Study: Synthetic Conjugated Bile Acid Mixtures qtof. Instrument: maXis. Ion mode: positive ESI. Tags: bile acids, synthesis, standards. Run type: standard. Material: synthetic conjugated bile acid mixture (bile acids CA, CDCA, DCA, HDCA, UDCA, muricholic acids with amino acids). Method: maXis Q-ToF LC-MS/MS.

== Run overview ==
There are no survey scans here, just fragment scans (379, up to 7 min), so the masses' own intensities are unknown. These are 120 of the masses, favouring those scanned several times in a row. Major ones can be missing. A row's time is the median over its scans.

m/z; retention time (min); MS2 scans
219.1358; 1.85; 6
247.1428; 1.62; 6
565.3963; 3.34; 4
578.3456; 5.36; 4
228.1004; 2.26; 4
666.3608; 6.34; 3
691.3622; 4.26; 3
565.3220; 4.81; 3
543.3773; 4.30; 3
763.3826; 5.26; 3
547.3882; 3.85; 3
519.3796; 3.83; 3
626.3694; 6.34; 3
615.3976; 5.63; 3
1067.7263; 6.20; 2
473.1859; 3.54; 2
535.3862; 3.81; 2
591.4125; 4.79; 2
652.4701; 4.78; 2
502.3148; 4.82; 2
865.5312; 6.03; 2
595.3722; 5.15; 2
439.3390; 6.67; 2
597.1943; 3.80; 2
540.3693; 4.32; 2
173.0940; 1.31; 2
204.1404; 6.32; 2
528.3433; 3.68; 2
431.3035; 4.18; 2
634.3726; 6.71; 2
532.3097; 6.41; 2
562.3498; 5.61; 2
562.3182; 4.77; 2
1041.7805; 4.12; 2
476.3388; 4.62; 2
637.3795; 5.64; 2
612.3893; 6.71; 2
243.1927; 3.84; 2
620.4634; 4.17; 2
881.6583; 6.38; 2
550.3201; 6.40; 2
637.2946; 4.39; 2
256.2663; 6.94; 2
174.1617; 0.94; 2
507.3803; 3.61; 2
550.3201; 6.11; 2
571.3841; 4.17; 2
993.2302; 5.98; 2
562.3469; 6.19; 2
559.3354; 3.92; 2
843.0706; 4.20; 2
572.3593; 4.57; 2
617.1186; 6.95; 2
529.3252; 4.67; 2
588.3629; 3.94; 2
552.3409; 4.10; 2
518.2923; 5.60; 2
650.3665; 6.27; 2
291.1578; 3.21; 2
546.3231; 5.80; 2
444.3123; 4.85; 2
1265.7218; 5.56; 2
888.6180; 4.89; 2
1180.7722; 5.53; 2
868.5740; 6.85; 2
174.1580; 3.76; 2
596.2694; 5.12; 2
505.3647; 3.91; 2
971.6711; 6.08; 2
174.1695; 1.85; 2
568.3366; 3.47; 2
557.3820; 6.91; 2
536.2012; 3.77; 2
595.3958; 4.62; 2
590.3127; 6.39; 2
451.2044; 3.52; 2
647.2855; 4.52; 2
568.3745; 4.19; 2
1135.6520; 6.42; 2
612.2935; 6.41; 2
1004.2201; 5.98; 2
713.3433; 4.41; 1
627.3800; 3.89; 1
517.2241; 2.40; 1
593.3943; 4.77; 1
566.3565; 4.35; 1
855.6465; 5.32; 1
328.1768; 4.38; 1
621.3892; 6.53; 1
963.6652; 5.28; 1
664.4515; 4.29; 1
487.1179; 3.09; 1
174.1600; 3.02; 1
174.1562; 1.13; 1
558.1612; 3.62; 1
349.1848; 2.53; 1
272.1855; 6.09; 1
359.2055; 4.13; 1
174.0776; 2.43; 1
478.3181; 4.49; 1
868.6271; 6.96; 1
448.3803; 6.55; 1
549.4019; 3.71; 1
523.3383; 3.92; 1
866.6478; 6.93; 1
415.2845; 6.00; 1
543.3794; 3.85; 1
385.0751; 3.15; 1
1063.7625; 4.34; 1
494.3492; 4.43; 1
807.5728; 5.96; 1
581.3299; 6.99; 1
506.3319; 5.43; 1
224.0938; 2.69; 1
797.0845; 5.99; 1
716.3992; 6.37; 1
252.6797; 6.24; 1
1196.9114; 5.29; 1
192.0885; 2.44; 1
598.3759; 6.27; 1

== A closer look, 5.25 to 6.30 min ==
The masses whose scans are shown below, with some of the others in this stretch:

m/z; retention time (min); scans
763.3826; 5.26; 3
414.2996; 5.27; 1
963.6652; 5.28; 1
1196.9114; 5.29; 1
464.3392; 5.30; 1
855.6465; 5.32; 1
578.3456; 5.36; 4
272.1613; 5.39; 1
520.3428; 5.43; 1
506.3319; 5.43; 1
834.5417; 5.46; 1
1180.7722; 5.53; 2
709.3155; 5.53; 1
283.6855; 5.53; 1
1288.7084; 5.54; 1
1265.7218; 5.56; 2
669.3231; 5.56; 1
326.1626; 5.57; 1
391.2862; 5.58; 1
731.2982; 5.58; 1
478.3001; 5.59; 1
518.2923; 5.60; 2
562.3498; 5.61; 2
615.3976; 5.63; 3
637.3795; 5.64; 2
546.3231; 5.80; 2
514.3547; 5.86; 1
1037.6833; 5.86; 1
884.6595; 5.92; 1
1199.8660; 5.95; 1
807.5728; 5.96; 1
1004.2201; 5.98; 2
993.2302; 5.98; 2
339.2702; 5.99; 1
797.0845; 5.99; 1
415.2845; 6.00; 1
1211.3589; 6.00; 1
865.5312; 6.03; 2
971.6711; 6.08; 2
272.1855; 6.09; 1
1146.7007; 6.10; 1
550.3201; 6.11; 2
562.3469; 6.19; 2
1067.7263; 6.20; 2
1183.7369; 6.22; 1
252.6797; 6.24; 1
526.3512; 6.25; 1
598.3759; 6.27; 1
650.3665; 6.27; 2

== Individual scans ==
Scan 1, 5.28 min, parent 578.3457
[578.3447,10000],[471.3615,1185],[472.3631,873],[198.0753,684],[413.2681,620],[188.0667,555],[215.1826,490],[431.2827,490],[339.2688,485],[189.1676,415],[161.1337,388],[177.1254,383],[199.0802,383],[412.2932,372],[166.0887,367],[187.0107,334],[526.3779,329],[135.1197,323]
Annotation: Tentative composition C33H49NNaO6+. A better scan would help confirm this. Confidence 0.78.
Fragment ions: m/z 161.1337 C12H17+ | m/z 166.0887 C9H12NO2+ | m/z 177.1254 C10H18NaO+ | m/z 215.1826 C16H23+ | m/z 471.3615 C32H48NaO+ | m/z 578.3447 C33H49NNaO6+ (precursor)

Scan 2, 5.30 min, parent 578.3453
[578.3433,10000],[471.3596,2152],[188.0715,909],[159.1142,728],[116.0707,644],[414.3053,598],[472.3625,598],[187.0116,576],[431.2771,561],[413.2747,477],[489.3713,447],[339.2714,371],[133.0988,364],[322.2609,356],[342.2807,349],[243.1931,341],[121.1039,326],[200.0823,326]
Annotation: Tentative composition C33H49NNaO6+. A better scan would help confirm this. Confidence 0.78.
Fragment ions: m/z 116.0707 C5H10NO2+ | m/z 188.0715 C11H10NO2+ | m/z 322.2609 C16H36NO5+ | m/z 413.2747 C26H37O4+ | m/z 414.3053 C26H40NO3+ | m/z 471.3596 C32H48NaO+ | m/z 578.3433 C33H49NNaO6+ (precursor)

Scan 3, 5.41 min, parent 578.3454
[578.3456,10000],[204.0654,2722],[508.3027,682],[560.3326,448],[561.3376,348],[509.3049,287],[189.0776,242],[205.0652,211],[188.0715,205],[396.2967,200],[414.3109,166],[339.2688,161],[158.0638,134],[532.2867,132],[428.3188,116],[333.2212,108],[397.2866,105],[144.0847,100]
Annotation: Tentative composition C33H49NNaO6+. Confidence 0.80.
Fragment ions: m/z 188.0715 C11H10NO2+ | m/z 189.0776 C8H13O5+ | m/z 560.3326 C33H47NNaO5+ (loss of H2O) | m/z 578.3456 C33H49NNaO6+ (precursor)

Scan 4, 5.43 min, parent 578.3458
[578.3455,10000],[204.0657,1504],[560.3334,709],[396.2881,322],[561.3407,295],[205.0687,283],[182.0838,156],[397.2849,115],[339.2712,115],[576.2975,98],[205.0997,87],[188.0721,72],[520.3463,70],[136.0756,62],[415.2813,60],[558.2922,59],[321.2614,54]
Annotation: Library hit: Tyr-CDCA; C33H49NO6; [M+Na]+; CC(CCC(=O)NC(Cc1ccc(O)cc1)C(=O)O)C1CCC2C3C(O)CC4CC(O)CCC4(C)C3CCC12C.
Fragment ions: m/z 182.0838 C9H12NO3+ | m/z 188.0721 C11H10NO2+ | m/z 560.3334 C33H47NNaO5+ (loss of H2O) | m/z 578.3455 C33H49NNaO6+ (precursor)

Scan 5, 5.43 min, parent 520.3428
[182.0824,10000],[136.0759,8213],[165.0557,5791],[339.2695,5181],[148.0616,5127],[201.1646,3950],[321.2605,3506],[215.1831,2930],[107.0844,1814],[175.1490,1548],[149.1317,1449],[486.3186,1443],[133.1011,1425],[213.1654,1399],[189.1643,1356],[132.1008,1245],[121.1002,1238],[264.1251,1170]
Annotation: Appears at about the same time as scan 4, and together they fit one molecule, C33H49NO6, as [M+Na]+ there and [M+H-2H2O]+ here. The ion is then C33H46NO4+.
Fragment ions: m/z 107.0844 C8H11+ | m/z 121.1002 C9H13+ | m/z 132.1008 C6H14NO2+ | m/z 133.1011 C10H13+ | m/z 136.0759 C8H10NO+ | m/z 148.0616 C5H10NO4+ | m/z 149.1317 C11H17+ | m/z 165.0557 C9H9O3+ | m/z 175.1490 C13H19+ | m/z 182.0824 C9H12NO3+ | m/z 189.1643 C14H21+ | m/z 201.1646 C15H21+ | m/z 213.1654 C16H21+ | m/z 215.1831 C16H23+ | m/z 264.1251 C14H18NO4+ | m/z 321.2605 C24H33+ | m/z 339.2695 C24H35O+

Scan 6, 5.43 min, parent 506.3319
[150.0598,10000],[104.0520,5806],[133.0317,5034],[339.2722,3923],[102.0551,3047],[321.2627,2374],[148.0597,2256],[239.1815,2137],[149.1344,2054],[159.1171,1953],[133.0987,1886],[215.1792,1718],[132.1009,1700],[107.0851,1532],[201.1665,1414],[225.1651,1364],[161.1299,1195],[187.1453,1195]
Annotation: Ion formula C29H48NO4S+; adduct and structure open. Confidence 1.00.
Fragment ions: m/z 102.0551 C4H8NO2+ | m/z 104.0520 C4H10NS+ | m/z 107.0851 C8H11+ | m/z 132.1009 C6H14NO2+ | m/z 133.0317 C5H9O2S+ | m/z 148.0597 C5H10NO4+ | m/z 149.1344 C11H17+ | m/z 150.0598 C5H12NO2S+ | m/z 159.1171 C12H15+ | m/z 215.1792 C16H23+ | m/z 225.1651 C17H21+

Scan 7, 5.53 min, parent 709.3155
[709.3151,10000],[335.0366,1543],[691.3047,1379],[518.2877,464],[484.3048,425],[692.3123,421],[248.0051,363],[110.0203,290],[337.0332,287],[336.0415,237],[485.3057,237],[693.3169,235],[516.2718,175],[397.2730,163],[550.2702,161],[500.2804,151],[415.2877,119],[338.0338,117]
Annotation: Mass differences fit H2O to 691.3047. Candidate ion formulas, none certain: C29H49N4O16+, score 0.29; C41H45N2O9+, score 0.08.

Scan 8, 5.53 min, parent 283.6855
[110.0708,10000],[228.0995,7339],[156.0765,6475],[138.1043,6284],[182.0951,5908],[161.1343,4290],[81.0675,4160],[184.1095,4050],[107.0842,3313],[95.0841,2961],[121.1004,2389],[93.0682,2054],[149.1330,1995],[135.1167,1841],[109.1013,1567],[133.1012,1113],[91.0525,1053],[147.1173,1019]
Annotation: No annotation.

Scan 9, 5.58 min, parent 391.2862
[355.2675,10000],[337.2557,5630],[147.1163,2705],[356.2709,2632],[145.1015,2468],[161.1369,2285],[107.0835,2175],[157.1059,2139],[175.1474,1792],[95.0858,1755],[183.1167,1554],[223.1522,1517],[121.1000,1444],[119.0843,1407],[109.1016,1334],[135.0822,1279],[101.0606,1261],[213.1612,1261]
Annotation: Ion formula C24H39O4+; adduct and structure open. Confidence 0.99. Likely class: Steroids and steroid derivatives.
Fragment ions: m/z 95.0858 C7H11+ | m/z 101.0606 C5H9O2+ | m/z 109.1016 C8H13+ | m/z 119.0843 C9H11+ | m/z 121.1000 C9H13+ | m/z 135.0822 C9H11O+ | m/z 145.1015 C11H13+ | m/z 147.1163 C11H15+ | m/z 175.1474 C13H19+ | m/z 183.1167 C14H15+ | m/z 337.2557 C24H33O+ (loss of 3 H2O) | m/z 355.2675 C24H35O2+ (loss of 2 H2O)

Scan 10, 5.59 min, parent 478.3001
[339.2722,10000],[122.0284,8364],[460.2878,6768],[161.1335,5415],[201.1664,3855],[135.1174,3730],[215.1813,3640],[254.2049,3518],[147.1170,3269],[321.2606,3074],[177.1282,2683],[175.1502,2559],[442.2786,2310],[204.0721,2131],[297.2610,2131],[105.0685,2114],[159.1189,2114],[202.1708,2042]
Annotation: Ion formula C27H44NO4S+; adduct and structure open. Confidence 0.99. Likely class: Steroids and steroid derivatives.
Fragment ions: m/z 105.0685 C8H9+ | m/z 122.0284 C3H8NO2S+ | m/z 135.1174 C10H15+ | m/z 147.1170 C11H15+ | m/z 159.1189 C12H15+ | m/z 161.1335 C12H17+ | m/z 175.1502 C13H19+ | m/z 177.1282 C12H17O+ | m/z 204.0721 C8H14NO3S+ | m/z 215.1813 C16H23+ | m/z 442.2786 C27H40NO2S+ (loss of 2 H2O) | m/z 460.2878 C27H42NO3S+ (loss of H2O)

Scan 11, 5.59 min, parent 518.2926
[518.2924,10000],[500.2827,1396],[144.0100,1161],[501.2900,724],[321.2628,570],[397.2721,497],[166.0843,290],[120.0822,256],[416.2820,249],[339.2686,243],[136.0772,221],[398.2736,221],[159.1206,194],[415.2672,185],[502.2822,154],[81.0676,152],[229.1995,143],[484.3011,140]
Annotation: [M+Na]+ of C27H45NO5S; probably Cys-UDCA, CC(CCC(=O)NC(CS)C(=O)O)C1CCC2C3C(O)CC4CC(O)CCC4(C)C3CCC12C or a near isomer. Confidence 0.78. Likely class: Steroids and steroid derivatives.
Fragment ions: m/z 120.0822 C8H10N+ | m/z 136.0772 C8H10NO+ | m/z 159.1206 C9H19S+ | m/z 166.0843 C7H13NNaO2+ | m/z 229.1995 C14H29S+ | m/z 484.3011 C27H43NNaO5+ (loss of H2S) | m/z 500.2827 C27H43NNaO4S+ (loss of H2O) | m/z 518.2924 C27H45NNaO5S+ (precursor)
Candidates for C27H45NO5S [M+Na]+, with the chance of each: 0.31 Cys-UDCA, CC(CCC(=O)NC(CS)C(=O)O)C1CCC2C3C(O)CC4CC(O)CCC4(C)C3CCC12C | 0.11 Cys-DCA, CC(CCC(=O)NC(CS)C(=O)O)C1CCC2C3CCC4CC(O)CCC4(C)C3CC(O)C12C | 0.58 none of these

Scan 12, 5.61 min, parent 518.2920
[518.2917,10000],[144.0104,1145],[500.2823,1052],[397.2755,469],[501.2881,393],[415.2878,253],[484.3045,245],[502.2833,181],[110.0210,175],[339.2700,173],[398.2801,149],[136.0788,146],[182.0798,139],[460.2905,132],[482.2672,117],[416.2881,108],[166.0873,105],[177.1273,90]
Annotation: C27H45NO5S, seen as [M+Na]+. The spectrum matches Cys-UDCA, CC(CCC(=O)NC(CS)C(=O)O)C1CCC2C3C(O)CC4CC(O)CCC4(C)C3CCC12C (MSI level 2).
Fragment ions: m/z 110.0210 C3H5NNaO2+ | m/z 136.0788 C5H14NOS+ | m/z 166.0873 C9H12NO2+ | m/z 182.0798 C7H13NNaO3+ | m/z 416.2881 C22H42NO4S+ | m/z 484.3045 C27H43NNaO5+ (loss of H2S) | m/z 500.2823 C27H43NNaO4S+ (loss of H2O) | m/z 518.2917 C27H45NNaO5S+ (precursor)

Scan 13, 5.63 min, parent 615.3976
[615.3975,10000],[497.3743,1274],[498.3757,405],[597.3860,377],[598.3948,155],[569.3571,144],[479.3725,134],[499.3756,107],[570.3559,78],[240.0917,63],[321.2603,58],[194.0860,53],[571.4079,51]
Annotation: Tentative composition C33H56N2NaO7+. Confidence 0.58.
Fragment ions: m/z 569.3571 C31H50N2NaO6+ (loss of C2H6O) | m/z 571.4079 C32H56N2NaO5+ (loss of CO2) | m/z 597.3860 C33H54N2NaO6+ (loss of H2O) | m/z 615.3975 C33H56N2NaO7+ (precursor)

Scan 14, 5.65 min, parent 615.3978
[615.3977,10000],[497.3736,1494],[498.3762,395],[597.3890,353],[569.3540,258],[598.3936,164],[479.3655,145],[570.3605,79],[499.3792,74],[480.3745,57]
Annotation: Tentative composition C33H56N2NaO7+. Confidence 0.58.
Fragment ions: m/z 569.3540 C31H50N2NaO6+ (loss of C2H6O) | m/z 597.3890 C33H54N2NaO6+ (loss of H2O) | m/z 615.3977 C33H56N2NaO7+ (precursor)

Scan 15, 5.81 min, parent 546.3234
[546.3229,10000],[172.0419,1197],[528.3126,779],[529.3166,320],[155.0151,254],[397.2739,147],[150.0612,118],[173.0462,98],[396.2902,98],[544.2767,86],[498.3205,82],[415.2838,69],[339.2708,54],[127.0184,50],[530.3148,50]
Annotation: Ion formula C29H49NNaO5S+; adduct and structure open. Confidence 0.98. Likely class: Steroids and steroid derivatives.
Fragment ions: m/z 498.3205 C28H45NNaO5+ (loss of CH4S) | m/z 528.3126 C29H47NNaO4S+ (loss of H2O) | m/z 546.3229 C29H49NNaO5S+ (precursor)

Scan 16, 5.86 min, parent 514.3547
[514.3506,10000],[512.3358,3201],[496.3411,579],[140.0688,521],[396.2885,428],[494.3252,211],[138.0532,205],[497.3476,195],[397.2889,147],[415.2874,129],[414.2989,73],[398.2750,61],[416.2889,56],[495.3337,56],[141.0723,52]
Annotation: Tentative composition C29H49NNaO5+. Another ion of the same compound would help confirm this.

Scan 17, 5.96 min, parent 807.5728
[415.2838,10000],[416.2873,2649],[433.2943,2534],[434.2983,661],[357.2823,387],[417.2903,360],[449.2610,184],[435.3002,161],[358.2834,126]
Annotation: Ion formula C48H80NaO8+; adduct and structure open. Confidence 1.00. Likely class: Steroids and steroid derivatives.

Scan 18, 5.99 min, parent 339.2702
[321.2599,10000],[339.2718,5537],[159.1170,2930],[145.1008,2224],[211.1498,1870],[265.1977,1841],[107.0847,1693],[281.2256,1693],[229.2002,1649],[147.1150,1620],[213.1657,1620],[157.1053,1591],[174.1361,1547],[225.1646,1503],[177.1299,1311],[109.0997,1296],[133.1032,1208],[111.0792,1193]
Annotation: Tentative composition C24H35O+. Confidence 0.60.
Fragment ions: m/z 107.0847 C8H11+ | m/z 111.0792 C7H11O+ | m/z 133.1032 C10H13+ | m/z 145.1008 C11H13+ | m/z 159.1170 C12H15+ | m/z 177.1299 C12H17O+ | m/z 211.1498 C16H19+ | m/z 213.1657 C16H21+ | m/z 225.1646 C17H21+ | m/z 265.1977 C20H25+ (loss of C4H10O) | m/z 281.2256 C21H29+ (loss of C3H6O) | m/z 321.2599 C24H33+ (loss of H2O) | m/z 339.2718 C24H35O+ (precursor)

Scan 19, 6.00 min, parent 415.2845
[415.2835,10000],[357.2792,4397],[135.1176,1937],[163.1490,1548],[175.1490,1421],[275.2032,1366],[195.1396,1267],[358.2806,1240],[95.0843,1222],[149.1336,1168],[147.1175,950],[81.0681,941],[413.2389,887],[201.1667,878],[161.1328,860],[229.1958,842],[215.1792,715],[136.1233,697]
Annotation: Level 3: C24H40O4 | [M+Na]+ | ChenoDeoxyCholic acid or isomer | CC(CCC(=O)O)C1CCC2C3C(O)CC4CC(O)CCC4(C)C3CCC12C The spectrum does not separate it from CC(CCC(=O)O)C1CCC2C3CCC4C(O)C(O)CCC4(C)C3CCC12C. Class: Lipids and lipid-like molecules / Steroids and steroid derivatives.
Fragment ions: m/z 135.1176 C10H15+ | m/z 147.1175 C11H15+ | m/z 149.1336 C11H17+ | m/z 163.1490 C12H19+ | m/z 175.1490 C13H19+ | m/z 195.1396 C12H19O2+ | m/z 201.1667 C15H21+ | m/z 275.2032 C18H27O2+ | m/z 415.2835 C24H40NaO4+ (precursor)

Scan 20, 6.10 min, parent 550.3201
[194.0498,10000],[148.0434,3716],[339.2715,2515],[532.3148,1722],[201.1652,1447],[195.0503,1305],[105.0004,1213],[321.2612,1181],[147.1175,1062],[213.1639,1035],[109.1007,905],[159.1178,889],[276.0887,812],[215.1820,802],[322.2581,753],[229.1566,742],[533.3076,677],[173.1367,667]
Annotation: Level 3: related to the [M+H-H2O]+ ion of Met-DCA, CSCCC(NC(=O)CCC(C)C1CCC2C3CCC4CC(O)CCC4(C)C3CC(O)C12C)C(=O)O, with +CO2 (+43.9898 Da). 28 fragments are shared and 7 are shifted. Ion formula C30H48NO6S+. Suggests a carboxyl group added. Treat the relationship as a lead only.
Fragment ions: m/z 109.1007 C8H13+ | m/z 147.1175 C11H15+ | m/z 148.0434 C5H10NO2S+ | m/z 159.1178 C12H15+ | m/z 173.1367 C10H21S+ | m/z 194.0498 C6H12NO4S+ | m/z 201.1652 C15H21+ | m/z 213.1639 C16H21+ | m/z 532.3148 C30H46NO5S+ (loss of H2O)

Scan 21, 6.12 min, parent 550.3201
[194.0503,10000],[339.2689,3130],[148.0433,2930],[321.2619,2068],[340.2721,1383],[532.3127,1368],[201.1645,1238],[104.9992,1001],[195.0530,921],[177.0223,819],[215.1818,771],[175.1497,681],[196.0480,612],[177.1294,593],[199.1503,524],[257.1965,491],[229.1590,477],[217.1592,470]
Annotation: Mass differences fit H2O to 532.3127. Candidate ion formulas, none certain: C30H48NO6S+, score 0.20.

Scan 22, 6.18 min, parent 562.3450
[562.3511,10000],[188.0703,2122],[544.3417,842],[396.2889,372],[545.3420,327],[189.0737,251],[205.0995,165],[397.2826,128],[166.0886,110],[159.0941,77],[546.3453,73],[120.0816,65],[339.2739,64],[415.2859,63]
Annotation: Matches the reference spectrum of Phenylalanine conjugated chenodeoxycholic acid. Formula C33H49NO5, ion [M+Na]+, structure CC(CCC(=O)NC(Cc1ccccc1)C(=O)O)C1CCC2C3C(O)CC4CC(O)CCC4(C)C3CCC12C. The spectrum does not separate it from Phe-HDCA (CC(CCC(=O)NC(Cc1ccccc1)C(=O)O)C1CCC2C3CC(O)C4CC(O)CCC4(C)C3CCC12C). Compound class: Steroids and steroid derivatives.
Fragment ions: m/z 120.0816 C8H10N+ | m/z 166.0886 C9H12NO2+ | m/z 562.3511 C33H49NNaO5+ (precursor)

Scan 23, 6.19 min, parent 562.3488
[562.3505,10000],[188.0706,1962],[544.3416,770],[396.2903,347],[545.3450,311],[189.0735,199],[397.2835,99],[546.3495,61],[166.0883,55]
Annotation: Ion formula C33H49NNaO5+; adduct and structure open. Confidence 0.97. Likely class: Steroids and steroid derivatives.
Fragment ions: m/z 544.3416 C33H47NNaO4+ (loss of H2O) | m/z 562.3505 C33H49NNaO5+ (precursor)

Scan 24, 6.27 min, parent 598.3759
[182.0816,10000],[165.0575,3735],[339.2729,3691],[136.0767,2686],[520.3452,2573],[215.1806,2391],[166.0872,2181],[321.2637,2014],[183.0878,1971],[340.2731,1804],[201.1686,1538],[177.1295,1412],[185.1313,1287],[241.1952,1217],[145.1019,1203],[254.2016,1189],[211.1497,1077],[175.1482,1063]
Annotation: Ion C35H52NO7+, likely [M+H]+ of C35H51NO7; structure open. Confidence 0.77. Likely class: Steroids and steroid derivatives.
Fragment ions: m/z 136.0767 C8H10NO+ | m/z 145.1019 C11H13+ | m/z 166.0872 C9H12NO2+ | m/z 175.1482 C13H19+ | m/z 177.1295 C12H17O+ | m/z 182.0816 C9H12NO3+ | m/z 185.1313 C14H17+ | m/z 211.1497 C16H19+ | m/z 215.1806 C16H23+ | m/z 241.1952 C18H25+ | m/z 321.2637 C17H37O5+ | m/z 339.2729 C24H35O+ | m/z 520.3452 C33H46NO4+ (loss of C2H6O3)
Candidates for C35H51NO7 [M+H]+, with the chance of each: 0.11 CC(=O)OC1CCC2(C)C(C1)CC(O)C1C2CCC2(C)C(C(C)CCC(=O)NC(Cc3ccc(O)cc3)C(=O)O)CCC12 (in silico) | 0.06 CC(=O)OC1CCC2(C)C(CCC3C2CC(O)C2(C)C(C(C)CCC(=O)NC(Cc4ccc(O)cc4)C(=O)O)CCC32)C1 (in silico) | 0.03 CC(=O)OC1CC2CC(O)CCC2(C)C2CCC3(C)C(C(C)CCC(=O)NC(Cc4ccc(O)cc4)C(=O)O)CCC3C12 (in silico) | 0.80 none of these

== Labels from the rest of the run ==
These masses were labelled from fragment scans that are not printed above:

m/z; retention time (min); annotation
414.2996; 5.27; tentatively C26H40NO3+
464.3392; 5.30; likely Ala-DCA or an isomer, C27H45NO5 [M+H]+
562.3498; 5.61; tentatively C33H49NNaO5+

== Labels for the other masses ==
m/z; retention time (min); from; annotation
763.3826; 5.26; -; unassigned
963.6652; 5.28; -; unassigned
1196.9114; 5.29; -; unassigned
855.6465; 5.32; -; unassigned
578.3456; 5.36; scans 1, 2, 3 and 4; putatively Tyr-CDCA, C33H49NO6 [M+Na]+
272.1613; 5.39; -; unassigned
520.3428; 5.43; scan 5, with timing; probably [M+H-2H2O]+ of the molecule that gives 578.3456 (putatively Tyr-CDCA)
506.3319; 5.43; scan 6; C29H48NO4S+
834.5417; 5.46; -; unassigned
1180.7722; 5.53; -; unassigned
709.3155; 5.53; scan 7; unassigned
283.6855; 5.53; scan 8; unassigned
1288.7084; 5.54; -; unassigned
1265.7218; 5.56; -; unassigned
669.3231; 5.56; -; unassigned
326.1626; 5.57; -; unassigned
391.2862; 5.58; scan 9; C24H39O4+
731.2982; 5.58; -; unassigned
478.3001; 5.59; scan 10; C27H44NO4S+
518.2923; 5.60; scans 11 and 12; likely Cys-UDCA or an isomer, C27H45NO5S [M+Na]+
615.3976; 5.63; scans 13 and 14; tentatively C33H56N2NaO7+
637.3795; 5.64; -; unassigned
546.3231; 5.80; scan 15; C29H49NNaO5S+
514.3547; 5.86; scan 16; tentatively C29H49NNaO5+
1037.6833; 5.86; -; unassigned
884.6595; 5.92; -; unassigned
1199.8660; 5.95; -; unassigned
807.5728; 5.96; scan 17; C48H80NaO8+
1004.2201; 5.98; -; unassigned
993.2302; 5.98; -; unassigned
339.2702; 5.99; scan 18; tentatively C24H35O+
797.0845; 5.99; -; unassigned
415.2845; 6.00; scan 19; tentatively ChenoDeoxyCholic acid or an isomer, C24H40O4 [M+Na]+
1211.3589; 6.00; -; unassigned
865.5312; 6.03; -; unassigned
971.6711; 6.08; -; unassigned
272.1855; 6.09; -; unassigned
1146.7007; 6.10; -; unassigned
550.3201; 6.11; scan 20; C30H48NO6S+
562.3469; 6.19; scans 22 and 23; putatively Phenylalanine conjugated chenodeoxycholic acid or an isomer, C33H49NO5 [M+Na]+
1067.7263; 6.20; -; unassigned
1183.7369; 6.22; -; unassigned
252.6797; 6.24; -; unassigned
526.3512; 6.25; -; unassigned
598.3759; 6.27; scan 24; probably C35H51NO7 [M+H]+
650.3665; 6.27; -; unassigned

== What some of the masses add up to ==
- At 5.36 min, 2 masses probably come from one molecule, putatively Tyr-CDCA (C33H49NO6): 578.3456 [M+Na]+ and 520.3428 [M+H-2H2O]+.